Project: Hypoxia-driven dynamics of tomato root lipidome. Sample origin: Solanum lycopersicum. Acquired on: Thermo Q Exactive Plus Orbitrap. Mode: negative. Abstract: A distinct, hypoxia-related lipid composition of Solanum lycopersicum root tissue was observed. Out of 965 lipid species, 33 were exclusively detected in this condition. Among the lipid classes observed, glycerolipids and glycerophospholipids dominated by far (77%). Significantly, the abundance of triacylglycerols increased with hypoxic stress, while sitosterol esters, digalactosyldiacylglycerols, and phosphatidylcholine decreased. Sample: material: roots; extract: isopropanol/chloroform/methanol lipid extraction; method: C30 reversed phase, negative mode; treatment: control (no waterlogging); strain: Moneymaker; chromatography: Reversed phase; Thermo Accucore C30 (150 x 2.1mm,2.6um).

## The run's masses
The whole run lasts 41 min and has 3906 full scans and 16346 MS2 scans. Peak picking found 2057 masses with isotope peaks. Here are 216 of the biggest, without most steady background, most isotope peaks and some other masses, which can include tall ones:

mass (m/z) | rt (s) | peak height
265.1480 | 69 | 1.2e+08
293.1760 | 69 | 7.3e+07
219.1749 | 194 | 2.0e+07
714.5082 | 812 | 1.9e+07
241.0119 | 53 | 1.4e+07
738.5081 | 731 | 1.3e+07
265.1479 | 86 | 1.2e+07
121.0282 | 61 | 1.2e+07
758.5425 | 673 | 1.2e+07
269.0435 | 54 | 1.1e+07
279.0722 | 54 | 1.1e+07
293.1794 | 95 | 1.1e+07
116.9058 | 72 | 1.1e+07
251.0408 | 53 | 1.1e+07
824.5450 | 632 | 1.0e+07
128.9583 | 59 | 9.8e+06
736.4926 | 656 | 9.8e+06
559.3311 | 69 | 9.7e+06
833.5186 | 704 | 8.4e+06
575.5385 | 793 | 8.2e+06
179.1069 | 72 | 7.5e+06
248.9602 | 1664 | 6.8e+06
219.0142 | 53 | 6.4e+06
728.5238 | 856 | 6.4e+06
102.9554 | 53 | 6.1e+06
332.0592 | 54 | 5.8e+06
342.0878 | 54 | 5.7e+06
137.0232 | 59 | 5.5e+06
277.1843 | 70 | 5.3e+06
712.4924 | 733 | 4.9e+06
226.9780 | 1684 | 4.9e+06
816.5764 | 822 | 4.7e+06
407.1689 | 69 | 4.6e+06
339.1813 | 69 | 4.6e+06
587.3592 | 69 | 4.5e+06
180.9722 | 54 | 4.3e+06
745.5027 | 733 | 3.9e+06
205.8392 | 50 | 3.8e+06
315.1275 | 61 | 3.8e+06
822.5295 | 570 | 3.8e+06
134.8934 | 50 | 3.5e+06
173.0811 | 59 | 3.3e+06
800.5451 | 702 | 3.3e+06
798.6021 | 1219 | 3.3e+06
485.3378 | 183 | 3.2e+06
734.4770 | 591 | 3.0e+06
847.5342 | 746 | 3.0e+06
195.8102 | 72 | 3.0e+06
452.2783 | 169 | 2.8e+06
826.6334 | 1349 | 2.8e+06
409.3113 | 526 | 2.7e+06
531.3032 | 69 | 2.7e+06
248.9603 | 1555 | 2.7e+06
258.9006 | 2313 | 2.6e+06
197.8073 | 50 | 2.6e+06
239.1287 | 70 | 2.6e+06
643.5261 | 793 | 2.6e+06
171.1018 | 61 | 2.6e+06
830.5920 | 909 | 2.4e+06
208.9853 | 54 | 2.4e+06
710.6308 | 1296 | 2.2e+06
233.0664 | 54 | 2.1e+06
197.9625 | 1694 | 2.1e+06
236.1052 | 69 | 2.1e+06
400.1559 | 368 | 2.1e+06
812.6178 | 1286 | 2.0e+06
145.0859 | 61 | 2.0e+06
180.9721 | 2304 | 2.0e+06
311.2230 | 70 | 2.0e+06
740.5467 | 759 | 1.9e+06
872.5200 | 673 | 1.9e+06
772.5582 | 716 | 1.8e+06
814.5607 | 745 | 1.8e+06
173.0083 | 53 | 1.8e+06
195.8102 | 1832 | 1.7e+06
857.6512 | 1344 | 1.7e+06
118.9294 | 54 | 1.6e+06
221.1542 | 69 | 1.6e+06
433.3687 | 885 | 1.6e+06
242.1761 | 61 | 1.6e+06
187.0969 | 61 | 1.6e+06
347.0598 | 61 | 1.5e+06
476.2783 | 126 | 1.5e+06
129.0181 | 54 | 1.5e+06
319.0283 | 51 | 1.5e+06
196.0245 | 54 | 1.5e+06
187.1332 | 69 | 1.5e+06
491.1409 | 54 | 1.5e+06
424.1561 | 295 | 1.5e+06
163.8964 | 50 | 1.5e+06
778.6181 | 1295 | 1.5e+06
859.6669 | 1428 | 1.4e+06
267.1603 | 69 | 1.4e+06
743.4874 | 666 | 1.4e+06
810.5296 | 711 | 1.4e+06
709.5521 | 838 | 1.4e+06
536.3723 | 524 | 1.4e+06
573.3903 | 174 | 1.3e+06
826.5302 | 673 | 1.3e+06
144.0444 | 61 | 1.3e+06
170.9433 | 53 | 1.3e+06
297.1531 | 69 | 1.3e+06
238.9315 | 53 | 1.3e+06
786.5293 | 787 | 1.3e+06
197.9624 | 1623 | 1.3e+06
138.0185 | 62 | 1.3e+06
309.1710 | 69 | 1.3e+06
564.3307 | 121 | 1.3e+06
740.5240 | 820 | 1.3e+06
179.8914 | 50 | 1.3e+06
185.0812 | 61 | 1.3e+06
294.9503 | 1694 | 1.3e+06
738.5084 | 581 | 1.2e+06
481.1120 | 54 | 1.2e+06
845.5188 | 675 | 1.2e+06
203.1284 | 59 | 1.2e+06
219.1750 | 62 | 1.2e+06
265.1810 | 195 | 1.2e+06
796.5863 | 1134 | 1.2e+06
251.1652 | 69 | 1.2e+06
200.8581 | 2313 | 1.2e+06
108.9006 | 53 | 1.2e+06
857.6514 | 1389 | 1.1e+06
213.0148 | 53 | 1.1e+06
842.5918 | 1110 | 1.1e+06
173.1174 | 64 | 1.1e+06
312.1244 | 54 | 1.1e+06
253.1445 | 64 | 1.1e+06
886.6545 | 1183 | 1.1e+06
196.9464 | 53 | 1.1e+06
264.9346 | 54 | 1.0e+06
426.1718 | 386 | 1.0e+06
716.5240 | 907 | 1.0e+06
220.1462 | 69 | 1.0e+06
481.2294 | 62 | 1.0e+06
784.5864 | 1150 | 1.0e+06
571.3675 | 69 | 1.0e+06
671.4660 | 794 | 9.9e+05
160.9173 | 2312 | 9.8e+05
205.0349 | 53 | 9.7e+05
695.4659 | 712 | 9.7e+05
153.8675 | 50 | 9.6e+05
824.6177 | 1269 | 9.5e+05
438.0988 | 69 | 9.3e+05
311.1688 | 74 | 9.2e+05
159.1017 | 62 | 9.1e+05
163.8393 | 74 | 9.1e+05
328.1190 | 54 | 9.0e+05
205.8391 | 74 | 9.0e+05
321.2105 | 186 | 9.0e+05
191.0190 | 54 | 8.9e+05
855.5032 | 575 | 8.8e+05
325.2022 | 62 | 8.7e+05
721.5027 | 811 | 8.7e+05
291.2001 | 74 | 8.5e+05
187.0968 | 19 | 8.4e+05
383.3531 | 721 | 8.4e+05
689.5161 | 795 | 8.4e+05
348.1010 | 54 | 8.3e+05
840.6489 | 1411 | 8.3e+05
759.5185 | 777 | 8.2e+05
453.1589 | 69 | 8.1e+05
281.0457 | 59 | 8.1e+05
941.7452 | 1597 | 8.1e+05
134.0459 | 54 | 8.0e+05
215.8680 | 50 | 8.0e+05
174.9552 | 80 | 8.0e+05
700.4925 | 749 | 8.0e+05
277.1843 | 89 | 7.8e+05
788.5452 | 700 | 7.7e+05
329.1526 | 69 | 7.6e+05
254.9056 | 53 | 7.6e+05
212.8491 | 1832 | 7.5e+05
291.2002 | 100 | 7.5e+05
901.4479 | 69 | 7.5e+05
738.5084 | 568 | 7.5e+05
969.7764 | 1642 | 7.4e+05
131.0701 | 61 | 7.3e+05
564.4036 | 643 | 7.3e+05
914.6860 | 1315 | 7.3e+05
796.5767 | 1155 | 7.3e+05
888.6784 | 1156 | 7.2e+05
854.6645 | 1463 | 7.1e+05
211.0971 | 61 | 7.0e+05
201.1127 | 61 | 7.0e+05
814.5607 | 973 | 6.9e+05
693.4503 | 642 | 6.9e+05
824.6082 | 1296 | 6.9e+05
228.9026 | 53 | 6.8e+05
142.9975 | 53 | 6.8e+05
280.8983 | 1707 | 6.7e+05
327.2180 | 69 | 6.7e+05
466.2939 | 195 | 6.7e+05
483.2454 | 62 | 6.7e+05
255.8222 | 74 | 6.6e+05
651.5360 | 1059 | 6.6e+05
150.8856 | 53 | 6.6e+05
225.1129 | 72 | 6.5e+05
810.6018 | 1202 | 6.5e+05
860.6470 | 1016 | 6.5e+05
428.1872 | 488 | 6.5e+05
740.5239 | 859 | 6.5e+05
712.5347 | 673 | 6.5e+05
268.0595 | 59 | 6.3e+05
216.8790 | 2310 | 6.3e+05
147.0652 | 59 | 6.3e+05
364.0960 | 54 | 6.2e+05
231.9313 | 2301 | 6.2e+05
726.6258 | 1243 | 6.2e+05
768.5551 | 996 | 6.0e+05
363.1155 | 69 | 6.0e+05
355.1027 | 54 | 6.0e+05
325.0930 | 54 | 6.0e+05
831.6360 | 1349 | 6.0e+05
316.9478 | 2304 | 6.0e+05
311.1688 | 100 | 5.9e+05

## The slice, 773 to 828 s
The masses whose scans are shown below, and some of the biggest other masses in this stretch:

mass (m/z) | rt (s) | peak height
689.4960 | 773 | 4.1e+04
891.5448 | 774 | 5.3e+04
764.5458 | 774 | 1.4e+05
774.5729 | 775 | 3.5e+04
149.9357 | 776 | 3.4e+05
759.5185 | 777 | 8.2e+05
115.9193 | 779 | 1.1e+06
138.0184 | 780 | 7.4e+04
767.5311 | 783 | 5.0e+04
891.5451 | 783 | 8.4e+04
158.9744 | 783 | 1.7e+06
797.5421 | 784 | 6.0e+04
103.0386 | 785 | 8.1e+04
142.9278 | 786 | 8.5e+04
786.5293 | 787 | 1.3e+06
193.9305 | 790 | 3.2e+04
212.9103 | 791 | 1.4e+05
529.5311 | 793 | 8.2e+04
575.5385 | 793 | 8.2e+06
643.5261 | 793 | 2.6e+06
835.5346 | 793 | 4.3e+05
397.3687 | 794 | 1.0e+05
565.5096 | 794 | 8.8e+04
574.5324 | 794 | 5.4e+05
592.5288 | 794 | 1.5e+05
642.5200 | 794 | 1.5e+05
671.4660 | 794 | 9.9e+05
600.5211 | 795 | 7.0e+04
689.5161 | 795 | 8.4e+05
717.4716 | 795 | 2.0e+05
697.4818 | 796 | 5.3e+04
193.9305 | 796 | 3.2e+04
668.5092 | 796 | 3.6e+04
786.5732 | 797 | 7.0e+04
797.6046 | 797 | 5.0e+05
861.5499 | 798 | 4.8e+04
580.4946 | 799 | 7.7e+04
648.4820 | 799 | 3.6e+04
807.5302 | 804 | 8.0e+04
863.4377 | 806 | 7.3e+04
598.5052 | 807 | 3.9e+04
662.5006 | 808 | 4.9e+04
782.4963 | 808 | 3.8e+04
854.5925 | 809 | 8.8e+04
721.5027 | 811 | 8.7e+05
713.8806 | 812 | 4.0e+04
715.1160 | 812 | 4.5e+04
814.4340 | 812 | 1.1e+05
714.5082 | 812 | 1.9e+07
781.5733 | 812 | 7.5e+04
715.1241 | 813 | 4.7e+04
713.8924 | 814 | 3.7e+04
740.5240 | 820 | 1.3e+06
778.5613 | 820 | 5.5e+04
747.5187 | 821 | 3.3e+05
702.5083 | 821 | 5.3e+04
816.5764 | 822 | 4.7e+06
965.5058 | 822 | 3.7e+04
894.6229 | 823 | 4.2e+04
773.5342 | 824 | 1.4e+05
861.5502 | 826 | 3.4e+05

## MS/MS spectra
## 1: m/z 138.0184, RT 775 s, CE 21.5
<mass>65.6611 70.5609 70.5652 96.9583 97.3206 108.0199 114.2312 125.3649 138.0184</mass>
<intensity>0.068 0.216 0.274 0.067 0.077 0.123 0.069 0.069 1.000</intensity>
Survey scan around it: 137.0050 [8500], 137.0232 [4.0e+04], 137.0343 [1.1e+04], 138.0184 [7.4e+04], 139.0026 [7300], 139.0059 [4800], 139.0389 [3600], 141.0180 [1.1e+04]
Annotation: Reads as inorganic or metal-containing ion. A better scan would help confirm this.

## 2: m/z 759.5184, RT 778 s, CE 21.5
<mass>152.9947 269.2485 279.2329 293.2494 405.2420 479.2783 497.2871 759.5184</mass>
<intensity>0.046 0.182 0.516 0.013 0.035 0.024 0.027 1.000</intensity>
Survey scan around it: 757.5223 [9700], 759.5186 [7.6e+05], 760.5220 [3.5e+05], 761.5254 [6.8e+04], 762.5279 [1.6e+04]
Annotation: The fragments point to phosphatidylglycerol (or its isomer BMP): PG 17:0_18:2, C41H77O10P, [M-H]-. Chain lengths come from the fragments; sn-positions and double-bond positions are open.
Annotated peaks:
  269.2485 C17H33O2-
  279.2329 C18H31O2-
  405.2420 C20H38O6P-
  479.2783 C23H44O8P-
  497.2871 C23H46O9P-
  759.5184 C41H76O10P- (precursor)

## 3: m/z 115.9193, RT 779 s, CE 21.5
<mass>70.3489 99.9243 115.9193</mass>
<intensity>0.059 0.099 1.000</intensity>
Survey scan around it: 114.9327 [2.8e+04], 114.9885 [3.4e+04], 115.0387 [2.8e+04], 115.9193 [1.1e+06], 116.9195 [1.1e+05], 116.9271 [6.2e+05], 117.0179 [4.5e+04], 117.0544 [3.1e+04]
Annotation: Reads as inorganic or metal-containing ion. A better scan would help confirm this.

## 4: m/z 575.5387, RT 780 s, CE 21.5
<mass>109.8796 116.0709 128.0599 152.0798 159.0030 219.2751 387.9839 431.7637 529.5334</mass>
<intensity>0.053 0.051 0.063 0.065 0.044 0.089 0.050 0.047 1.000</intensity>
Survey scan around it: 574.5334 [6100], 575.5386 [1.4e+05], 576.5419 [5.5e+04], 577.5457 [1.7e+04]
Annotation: Reads as inorganic or metal-containing ion. A better scan would help confirm this.

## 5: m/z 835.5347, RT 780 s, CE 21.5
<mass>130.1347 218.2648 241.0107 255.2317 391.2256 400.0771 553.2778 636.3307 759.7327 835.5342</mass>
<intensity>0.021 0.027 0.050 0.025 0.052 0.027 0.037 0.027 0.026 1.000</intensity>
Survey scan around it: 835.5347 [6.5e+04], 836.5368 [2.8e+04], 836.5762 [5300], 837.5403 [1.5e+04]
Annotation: Likely formula C43H81O13P ([M-H]-, ion C43H80O13P-).

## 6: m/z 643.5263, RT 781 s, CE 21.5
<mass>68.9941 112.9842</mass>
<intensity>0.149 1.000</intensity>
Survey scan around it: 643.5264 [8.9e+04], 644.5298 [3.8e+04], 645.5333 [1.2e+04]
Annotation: Reads as inorganic or metal-containing ion.

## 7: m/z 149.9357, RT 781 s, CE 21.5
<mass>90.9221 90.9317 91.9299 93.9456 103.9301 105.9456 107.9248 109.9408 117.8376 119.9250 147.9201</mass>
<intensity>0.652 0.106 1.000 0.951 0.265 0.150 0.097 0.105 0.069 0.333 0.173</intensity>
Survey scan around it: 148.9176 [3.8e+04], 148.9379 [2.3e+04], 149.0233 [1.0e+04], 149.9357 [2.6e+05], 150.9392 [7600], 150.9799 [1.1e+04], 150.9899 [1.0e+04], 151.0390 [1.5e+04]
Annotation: Reads as inorganic or metal-containing ion.

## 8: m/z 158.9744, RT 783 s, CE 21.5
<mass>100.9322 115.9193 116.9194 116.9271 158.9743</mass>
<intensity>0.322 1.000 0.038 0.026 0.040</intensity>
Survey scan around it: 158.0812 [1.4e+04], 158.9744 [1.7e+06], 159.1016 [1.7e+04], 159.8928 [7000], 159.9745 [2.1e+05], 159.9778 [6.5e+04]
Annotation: Reads as inorganic or metal-containing ion.

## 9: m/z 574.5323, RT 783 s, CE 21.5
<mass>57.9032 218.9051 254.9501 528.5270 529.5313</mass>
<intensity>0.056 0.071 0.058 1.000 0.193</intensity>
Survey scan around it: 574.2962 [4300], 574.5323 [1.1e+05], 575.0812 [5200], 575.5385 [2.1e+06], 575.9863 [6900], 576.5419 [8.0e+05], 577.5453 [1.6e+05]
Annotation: Reads as inorganic or metal-containing ion.

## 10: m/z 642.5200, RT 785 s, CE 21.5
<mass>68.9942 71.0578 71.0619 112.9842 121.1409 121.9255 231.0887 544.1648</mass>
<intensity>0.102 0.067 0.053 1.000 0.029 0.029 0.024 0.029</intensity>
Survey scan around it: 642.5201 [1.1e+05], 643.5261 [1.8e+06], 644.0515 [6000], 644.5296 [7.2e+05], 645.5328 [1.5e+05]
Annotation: Reads as inorganic or metal-containing ion. A better scan would help confirm this.

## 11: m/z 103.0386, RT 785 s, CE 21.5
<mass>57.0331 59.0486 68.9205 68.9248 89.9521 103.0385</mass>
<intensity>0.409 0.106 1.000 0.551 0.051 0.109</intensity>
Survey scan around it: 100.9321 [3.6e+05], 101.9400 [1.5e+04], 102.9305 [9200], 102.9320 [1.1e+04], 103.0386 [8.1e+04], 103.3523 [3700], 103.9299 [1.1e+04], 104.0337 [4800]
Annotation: Mass differences fit CO2 to 59.0486, CH2O2 to 57.0331. No confident formula. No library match.

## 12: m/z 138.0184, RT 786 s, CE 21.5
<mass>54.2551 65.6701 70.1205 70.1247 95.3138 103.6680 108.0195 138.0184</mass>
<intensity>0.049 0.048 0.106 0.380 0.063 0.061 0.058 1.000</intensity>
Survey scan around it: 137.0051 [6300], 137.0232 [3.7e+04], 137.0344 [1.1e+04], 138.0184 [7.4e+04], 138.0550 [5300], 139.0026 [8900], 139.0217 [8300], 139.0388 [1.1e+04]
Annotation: Reads as inorganic or metal-containing ion. A better scan would help confirm this.

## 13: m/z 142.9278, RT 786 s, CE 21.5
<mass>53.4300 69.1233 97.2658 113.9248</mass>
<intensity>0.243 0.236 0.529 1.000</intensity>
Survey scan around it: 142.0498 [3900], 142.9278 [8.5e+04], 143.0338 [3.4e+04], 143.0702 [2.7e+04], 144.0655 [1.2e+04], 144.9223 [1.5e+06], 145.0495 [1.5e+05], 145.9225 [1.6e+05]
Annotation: Reads as inorganic or metal-containing ion. A better scan would help confirm this.

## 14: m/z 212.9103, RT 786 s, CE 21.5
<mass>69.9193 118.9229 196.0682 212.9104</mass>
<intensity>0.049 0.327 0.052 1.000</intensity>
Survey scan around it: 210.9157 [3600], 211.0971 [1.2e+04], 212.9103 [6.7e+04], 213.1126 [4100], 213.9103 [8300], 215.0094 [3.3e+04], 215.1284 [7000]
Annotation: Reads as inorganic or metal-containing ion. A better scan would help confirm this.

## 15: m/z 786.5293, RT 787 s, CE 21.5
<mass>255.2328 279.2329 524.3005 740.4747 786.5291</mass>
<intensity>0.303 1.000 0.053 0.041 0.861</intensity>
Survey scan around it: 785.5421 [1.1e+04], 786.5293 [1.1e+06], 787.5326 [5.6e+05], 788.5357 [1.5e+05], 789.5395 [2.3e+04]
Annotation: Likely formula C42H78NO10P ([M-H]-, ion C42H77NO10P-). Likely class: Glycerophospholipids.
Annotated peaks:
  255.2328 C16H31O2-
  279.2329 C18H31O2-
  524.3005 C24H47NO9P-
  786.5291 C42H77NO10P- (precursor)
Candidates for C42H78NO10P [M-H]-, with the chance of each:
  7% CCCCCC=CCC=CCCCCCCCC(=O)OC(COC(=O)CCCCCCCCCCCCCCC)COP(=O)(O)OCCNC(C)C(=O)O
  4% CCCCCC=CCC=CCCCCCCCC(=O)OC(COC(=O)CCCCCCCCCCCCCCC)COP(=O)(O)OCCNC(=O)OCC (in silico)
  89% none of these

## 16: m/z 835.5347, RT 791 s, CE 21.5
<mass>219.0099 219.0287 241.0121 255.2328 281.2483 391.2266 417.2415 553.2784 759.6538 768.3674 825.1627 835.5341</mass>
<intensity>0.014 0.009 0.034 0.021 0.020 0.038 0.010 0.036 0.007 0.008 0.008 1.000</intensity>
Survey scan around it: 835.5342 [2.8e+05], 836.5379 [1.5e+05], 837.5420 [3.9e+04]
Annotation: [M-H]- of PI 16:0_18:1, C43H81O13P (rule-based lipid annotation).
Annotated peaks:
  241.0121 C6H10O8P-
  255.2328 C16H31O2-
  281.2483 C18H33O2-
  391.2266 C26H31O3-
  417.2415 C21H38O6P-
  553.2784 C25H46O11P-
  835.5341 C43H80O13P- (precursor)

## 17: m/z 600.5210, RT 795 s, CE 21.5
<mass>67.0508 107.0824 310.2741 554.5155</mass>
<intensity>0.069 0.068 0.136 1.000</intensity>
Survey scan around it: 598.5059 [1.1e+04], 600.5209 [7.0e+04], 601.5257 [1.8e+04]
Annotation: Ion formula C35H70NO6-; adduct and structure open. Likely class: Sphingolipids.
Annotated peaks:
  310.2741 C19H36NO2-
  554.5155 C34H68NO4- (CH2O2 lost)

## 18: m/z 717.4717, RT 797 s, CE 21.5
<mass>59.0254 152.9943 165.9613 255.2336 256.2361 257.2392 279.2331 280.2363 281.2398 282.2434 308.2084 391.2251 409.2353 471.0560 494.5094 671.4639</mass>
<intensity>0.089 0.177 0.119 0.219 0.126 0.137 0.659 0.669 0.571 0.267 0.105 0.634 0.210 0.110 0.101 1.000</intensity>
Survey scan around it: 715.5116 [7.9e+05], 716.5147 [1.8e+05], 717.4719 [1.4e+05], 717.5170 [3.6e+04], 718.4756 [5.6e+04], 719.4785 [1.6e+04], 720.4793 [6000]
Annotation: Ion formula C38H70O10P-; adduct and structure open. Likely class: Glycerophospholipids.
Annotated peaks:
  255.2336 C16H31O2-
  279.2331 C18H31O2-
  391.2251 C19H36O6P-
  409.2353 C19H38O7P-
  671.4639 C37H68O8P- (CH2O2 lost)

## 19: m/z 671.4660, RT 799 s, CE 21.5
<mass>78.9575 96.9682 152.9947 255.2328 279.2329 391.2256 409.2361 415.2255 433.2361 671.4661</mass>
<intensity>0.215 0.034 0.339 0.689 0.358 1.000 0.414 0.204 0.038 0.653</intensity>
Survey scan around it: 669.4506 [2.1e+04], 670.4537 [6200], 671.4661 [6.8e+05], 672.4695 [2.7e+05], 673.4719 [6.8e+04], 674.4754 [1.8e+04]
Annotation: phosphatidic acid; PA 16:0_18:2; C37H69O8P; [M-H]-.
Annotated peaks:
  255.2328 C16H31O2-
  279.2329 C18H31O2-
  391.2256 C19H36O6P-
  409.2361 C19H38O7P-
  415.2255 C21H36O6P-
  671.4661 C37H68O8P- (precursor)

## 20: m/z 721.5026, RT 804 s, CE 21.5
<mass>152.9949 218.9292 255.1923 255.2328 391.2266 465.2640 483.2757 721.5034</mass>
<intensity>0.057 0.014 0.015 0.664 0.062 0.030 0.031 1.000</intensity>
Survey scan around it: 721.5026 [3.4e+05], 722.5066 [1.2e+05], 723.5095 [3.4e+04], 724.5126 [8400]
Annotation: phosphatidylglycerol (or its isomer BMP); PG 16:0_16:0; C38H75O10P; [M-H]-.
Annotated peaks:
  152.9949 C3H6O5P-
  255.2328 C16H31O2-
  391.2266 C26H31O3-
  721.5034 C38H74O10P- (precursor)

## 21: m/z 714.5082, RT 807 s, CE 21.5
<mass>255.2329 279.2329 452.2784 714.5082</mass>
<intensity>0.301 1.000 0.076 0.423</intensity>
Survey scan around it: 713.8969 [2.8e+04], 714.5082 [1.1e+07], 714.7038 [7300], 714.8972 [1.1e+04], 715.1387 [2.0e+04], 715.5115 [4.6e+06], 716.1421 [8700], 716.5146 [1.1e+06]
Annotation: Level 3: PE 16:0_18:2 | C39H74NO8P | [M-H]-.
Annotated peaks:
  255.2329 C16H31O2-
  279.2329 C18H31O2-
  452.2784 C21H43NO7P-
  714.5082 C39H73NO8P- (precursor)

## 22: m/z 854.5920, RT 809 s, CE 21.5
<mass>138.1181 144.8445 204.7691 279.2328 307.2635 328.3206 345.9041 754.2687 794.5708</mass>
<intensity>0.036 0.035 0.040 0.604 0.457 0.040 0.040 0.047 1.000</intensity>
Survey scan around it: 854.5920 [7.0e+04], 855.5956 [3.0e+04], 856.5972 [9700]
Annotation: Lipid: PC 18:2_20:2 (C46H84NO8P, [M+HCOO]-). Chain lengths come from the fragments; sn-positions and double-bond positions are open.
Annotated peaks:
  279.2328 C18H31O2-
  307.2635 C20H35O2-
  794.5708 C45H81NO8P- (C2H4O2 lost)

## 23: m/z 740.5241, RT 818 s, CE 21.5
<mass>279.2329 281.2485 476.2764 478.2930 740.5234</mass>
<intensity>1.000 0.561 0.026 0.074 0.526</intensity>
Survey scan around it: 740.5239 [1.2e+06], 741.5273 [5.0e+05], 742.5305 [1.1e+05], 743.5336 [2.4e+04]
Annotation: phosphatidylethanolamine; PE 18:1_18:2; C41H76NO8P; [M-H]-. Double-bond positions are not determined.
Annotated peaks:
  279.2329 C18H31O2-
  281.2485 C18H33O2-
  478.2930 C23H45NO7P-
  740.5234 C41H75NO8P- (precursor)

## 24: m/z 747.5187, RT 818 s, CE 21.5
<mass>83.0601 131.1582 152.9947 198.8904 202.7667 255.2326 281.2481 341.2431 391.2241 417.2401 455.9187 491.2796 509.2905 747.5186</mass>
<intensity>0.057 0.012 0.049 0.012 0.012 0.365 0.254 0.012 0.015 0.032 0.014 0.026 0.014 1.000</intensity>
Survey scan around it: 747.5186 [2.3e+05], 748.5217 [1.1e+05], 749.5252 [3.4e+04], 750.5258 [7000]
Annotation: Level 3: PG 16:0_18:1 | C40H77O10P | [M-H]-.
Annotated peaks:
  255.2326 C16H31O2-
  281.2481 C18H33O2-
  417.2401 C21H38O6P-
  747.5186 C40H76O10P- (precursor)

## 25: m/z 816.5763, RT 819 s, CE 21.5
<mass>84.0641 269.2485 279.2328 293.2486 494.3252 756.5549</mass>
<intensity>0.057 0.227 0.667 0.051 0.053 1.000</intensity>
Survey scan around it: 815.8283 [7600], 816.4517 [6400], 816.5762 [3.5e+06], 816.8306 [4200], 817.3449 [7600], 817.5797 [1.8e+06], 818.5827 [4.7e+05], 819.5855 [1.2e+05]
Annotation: Level 3: PC 17:0_18:2 | C43H82NO8P | [M+HCOO]-.
Annotated peaks:
  269.2485 C17H33O2-
  279.2328 C18H31O2-
  293.2486 C19H33O2-
  494.3252 C24H49NO7P-
  756.5549 C42H79NO8P- (C2H4O2 lost)

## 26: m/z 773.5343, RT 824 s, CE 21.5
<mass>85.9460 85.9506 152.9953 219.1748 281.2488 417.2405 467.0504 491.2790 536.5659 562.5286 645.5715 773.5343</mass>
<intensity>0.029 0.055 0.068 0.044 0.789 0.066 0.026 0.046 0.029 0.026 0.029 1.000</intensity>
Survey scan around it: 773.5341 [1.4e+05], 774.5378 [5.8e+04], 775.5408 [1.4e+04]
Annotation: phosphatidylglycerol (or its isomer BMP); PG 18:1_18:1; C42H79O10P; [M-H]-. Chain lengths come from the fragments; sn-positions and double-bond positions are open.
Annotated peaks:
  152.9953 C3H6O5P-
  219.1748 C15H23O-
  281.2488 C18H33O2-
  417.2405 C21H38O6P-
  491.2790 C24H44O8P-
  773.5343 C42H78O10P- (precursor)

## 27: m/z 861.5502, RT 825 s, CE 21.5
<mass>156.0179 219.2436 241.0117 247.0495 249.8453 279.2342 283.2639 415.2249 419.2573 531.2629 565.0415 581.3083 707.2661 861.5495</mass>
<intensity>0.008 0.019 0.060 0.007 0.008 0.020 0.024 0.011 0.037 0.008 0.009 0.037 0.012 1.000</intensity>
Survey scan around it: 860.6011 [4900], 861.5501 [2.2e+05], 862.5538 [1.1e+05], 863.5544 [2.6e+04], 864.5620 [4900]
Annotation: PI 18:0_18:2, C45H83O13P, [M-H]-; phosphatidylinositol by its class-specific fragments.
Annotated peaks:
  241.0117 C6H10O8P-
  283.2639 C18H35O2-
  415.2249 C21H36O6P-
  419.2573 C21H40O6P-
  581.3083 C27H50O11P-
  861.5495 C45H82O13P- (precursor)

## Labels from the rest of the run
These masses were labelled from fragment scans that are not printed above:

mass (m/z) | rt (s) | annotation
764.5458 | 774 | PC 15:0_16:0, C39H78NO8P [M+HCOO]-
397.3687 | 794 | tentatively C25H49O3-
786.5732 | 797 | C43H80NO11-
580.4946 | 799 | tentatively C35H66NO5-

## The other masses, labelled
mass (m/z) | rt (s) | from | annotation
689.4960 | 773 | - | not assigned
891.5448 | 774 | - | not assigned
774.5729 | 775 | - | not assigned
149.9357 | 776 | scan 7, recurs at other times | probably an inorganic or metal-containing ion (perhaps background, or a peak's tail)
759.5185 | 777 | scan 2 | PG 17:0_18:2 or its isomer BMP, C41H77O10P [M-H]-
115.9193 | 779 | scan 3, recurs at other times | probably an inorganic or metal-containing ion (perhaps background, or a peak's tail)
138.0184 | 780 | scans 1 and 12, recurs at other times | probably an inorganic or metal-containing ion (perhaps background, or a peak's tail)
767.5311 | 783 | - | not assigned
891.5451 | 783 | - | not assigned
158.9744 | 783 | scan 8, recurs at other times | probably an inorganic or metal-containing ion (perhaps background, or a peak's tail)
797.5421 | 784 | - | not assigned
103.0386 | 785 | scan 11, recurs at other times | not assigned (perhaps background, or a peak's tail)
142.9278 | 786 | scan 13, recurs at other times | probably an inorganic or metal-containing ion (perhaps background, or a peak's tail)
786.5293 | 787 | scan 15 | probably C42H78NO10P [M-H]-
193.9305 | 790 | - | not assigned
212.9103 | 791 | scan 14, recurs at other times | probably an inorganic or metal-containing ion (perhaps background, or a peak's tail)
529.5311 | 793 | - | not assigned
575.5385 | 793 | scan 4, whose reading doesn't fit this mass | not assigned
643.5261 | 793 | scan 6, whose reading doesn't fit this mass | not assigned
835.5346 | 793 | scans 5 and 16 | PI 16:0_18:1, C43H81O13P [M-H]-
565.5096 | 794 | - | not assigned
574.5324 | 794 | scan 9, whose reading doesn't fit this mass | not assigned
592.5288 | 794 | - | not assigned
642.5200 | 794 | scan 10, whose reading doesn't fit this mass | not assigned
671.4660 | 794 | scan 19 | PA 16:0_18:2, C37H69O8P [M-H]-
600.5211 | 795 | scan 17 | C35H70NO6-
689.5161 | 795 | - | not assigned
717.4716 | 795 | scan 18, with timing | probably [M+HCOO]- of the molecule that gives 671.4660 (PA 16:0_18:2)
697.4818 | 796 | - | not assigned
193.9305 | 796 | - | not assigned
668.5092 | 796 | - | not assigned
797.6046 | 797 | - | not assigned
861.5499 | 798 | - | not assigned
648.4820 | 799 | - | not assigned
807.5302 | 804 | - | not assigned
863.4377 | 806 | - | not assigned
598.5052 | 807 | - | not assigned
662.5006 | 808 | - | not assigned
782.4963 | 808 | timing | probably [M-H+HCOONa]- of the molecule that gives 714.5082 (PE 16:0_18:2)
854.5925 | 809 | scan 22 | PC 18:2_20:2, C46H84NO8P [M+HCOO]-
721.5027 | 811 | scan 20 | PG 16:0_16:0 or its isomer BMP, C38H75O10P [M-H]-
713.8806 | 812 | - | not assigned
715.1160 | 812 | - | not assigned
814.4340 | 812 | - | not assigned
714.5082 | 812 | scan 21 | PE 16:0_18:2, C39H74NO8P [M-H]-
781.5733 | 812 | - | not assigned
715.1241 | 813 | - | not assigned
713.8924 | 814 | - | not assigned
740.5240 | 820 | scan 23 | PE 18:1_18:2, C41H76NO8P [M-H]-
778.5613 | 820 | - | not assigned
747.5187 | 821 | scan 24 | PG 16:0_18:1 or its isomer BMP, C40H77O10P [M-H]-
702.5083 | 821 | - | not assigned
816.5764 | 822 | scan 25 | PC 17:0_18:2, C43H82NO8P [M+HCOO]-
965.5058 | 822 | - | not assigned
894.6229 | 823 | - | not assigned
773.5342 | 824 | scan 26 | PG 18:1_18:1 or its isomer BMP, C42H79O10P [M-H]-
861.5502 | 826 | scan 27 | PI 18:0_18:2, C45H83O13P [M-H]-

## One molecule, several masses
- At 794 s, 2 masses probably come from one molecule, PA 16:0_18:2 (C37H69O8P): 671.4660 [M-H]- and 717.4716 [M+HCOO]-.
- At 812 s, 2 masses probably come from one molecule, PE 16:0_18:2 (C39H74NO8P): 714.5082 [M-H]- and 782.4963 [M-H+HCOONa]-.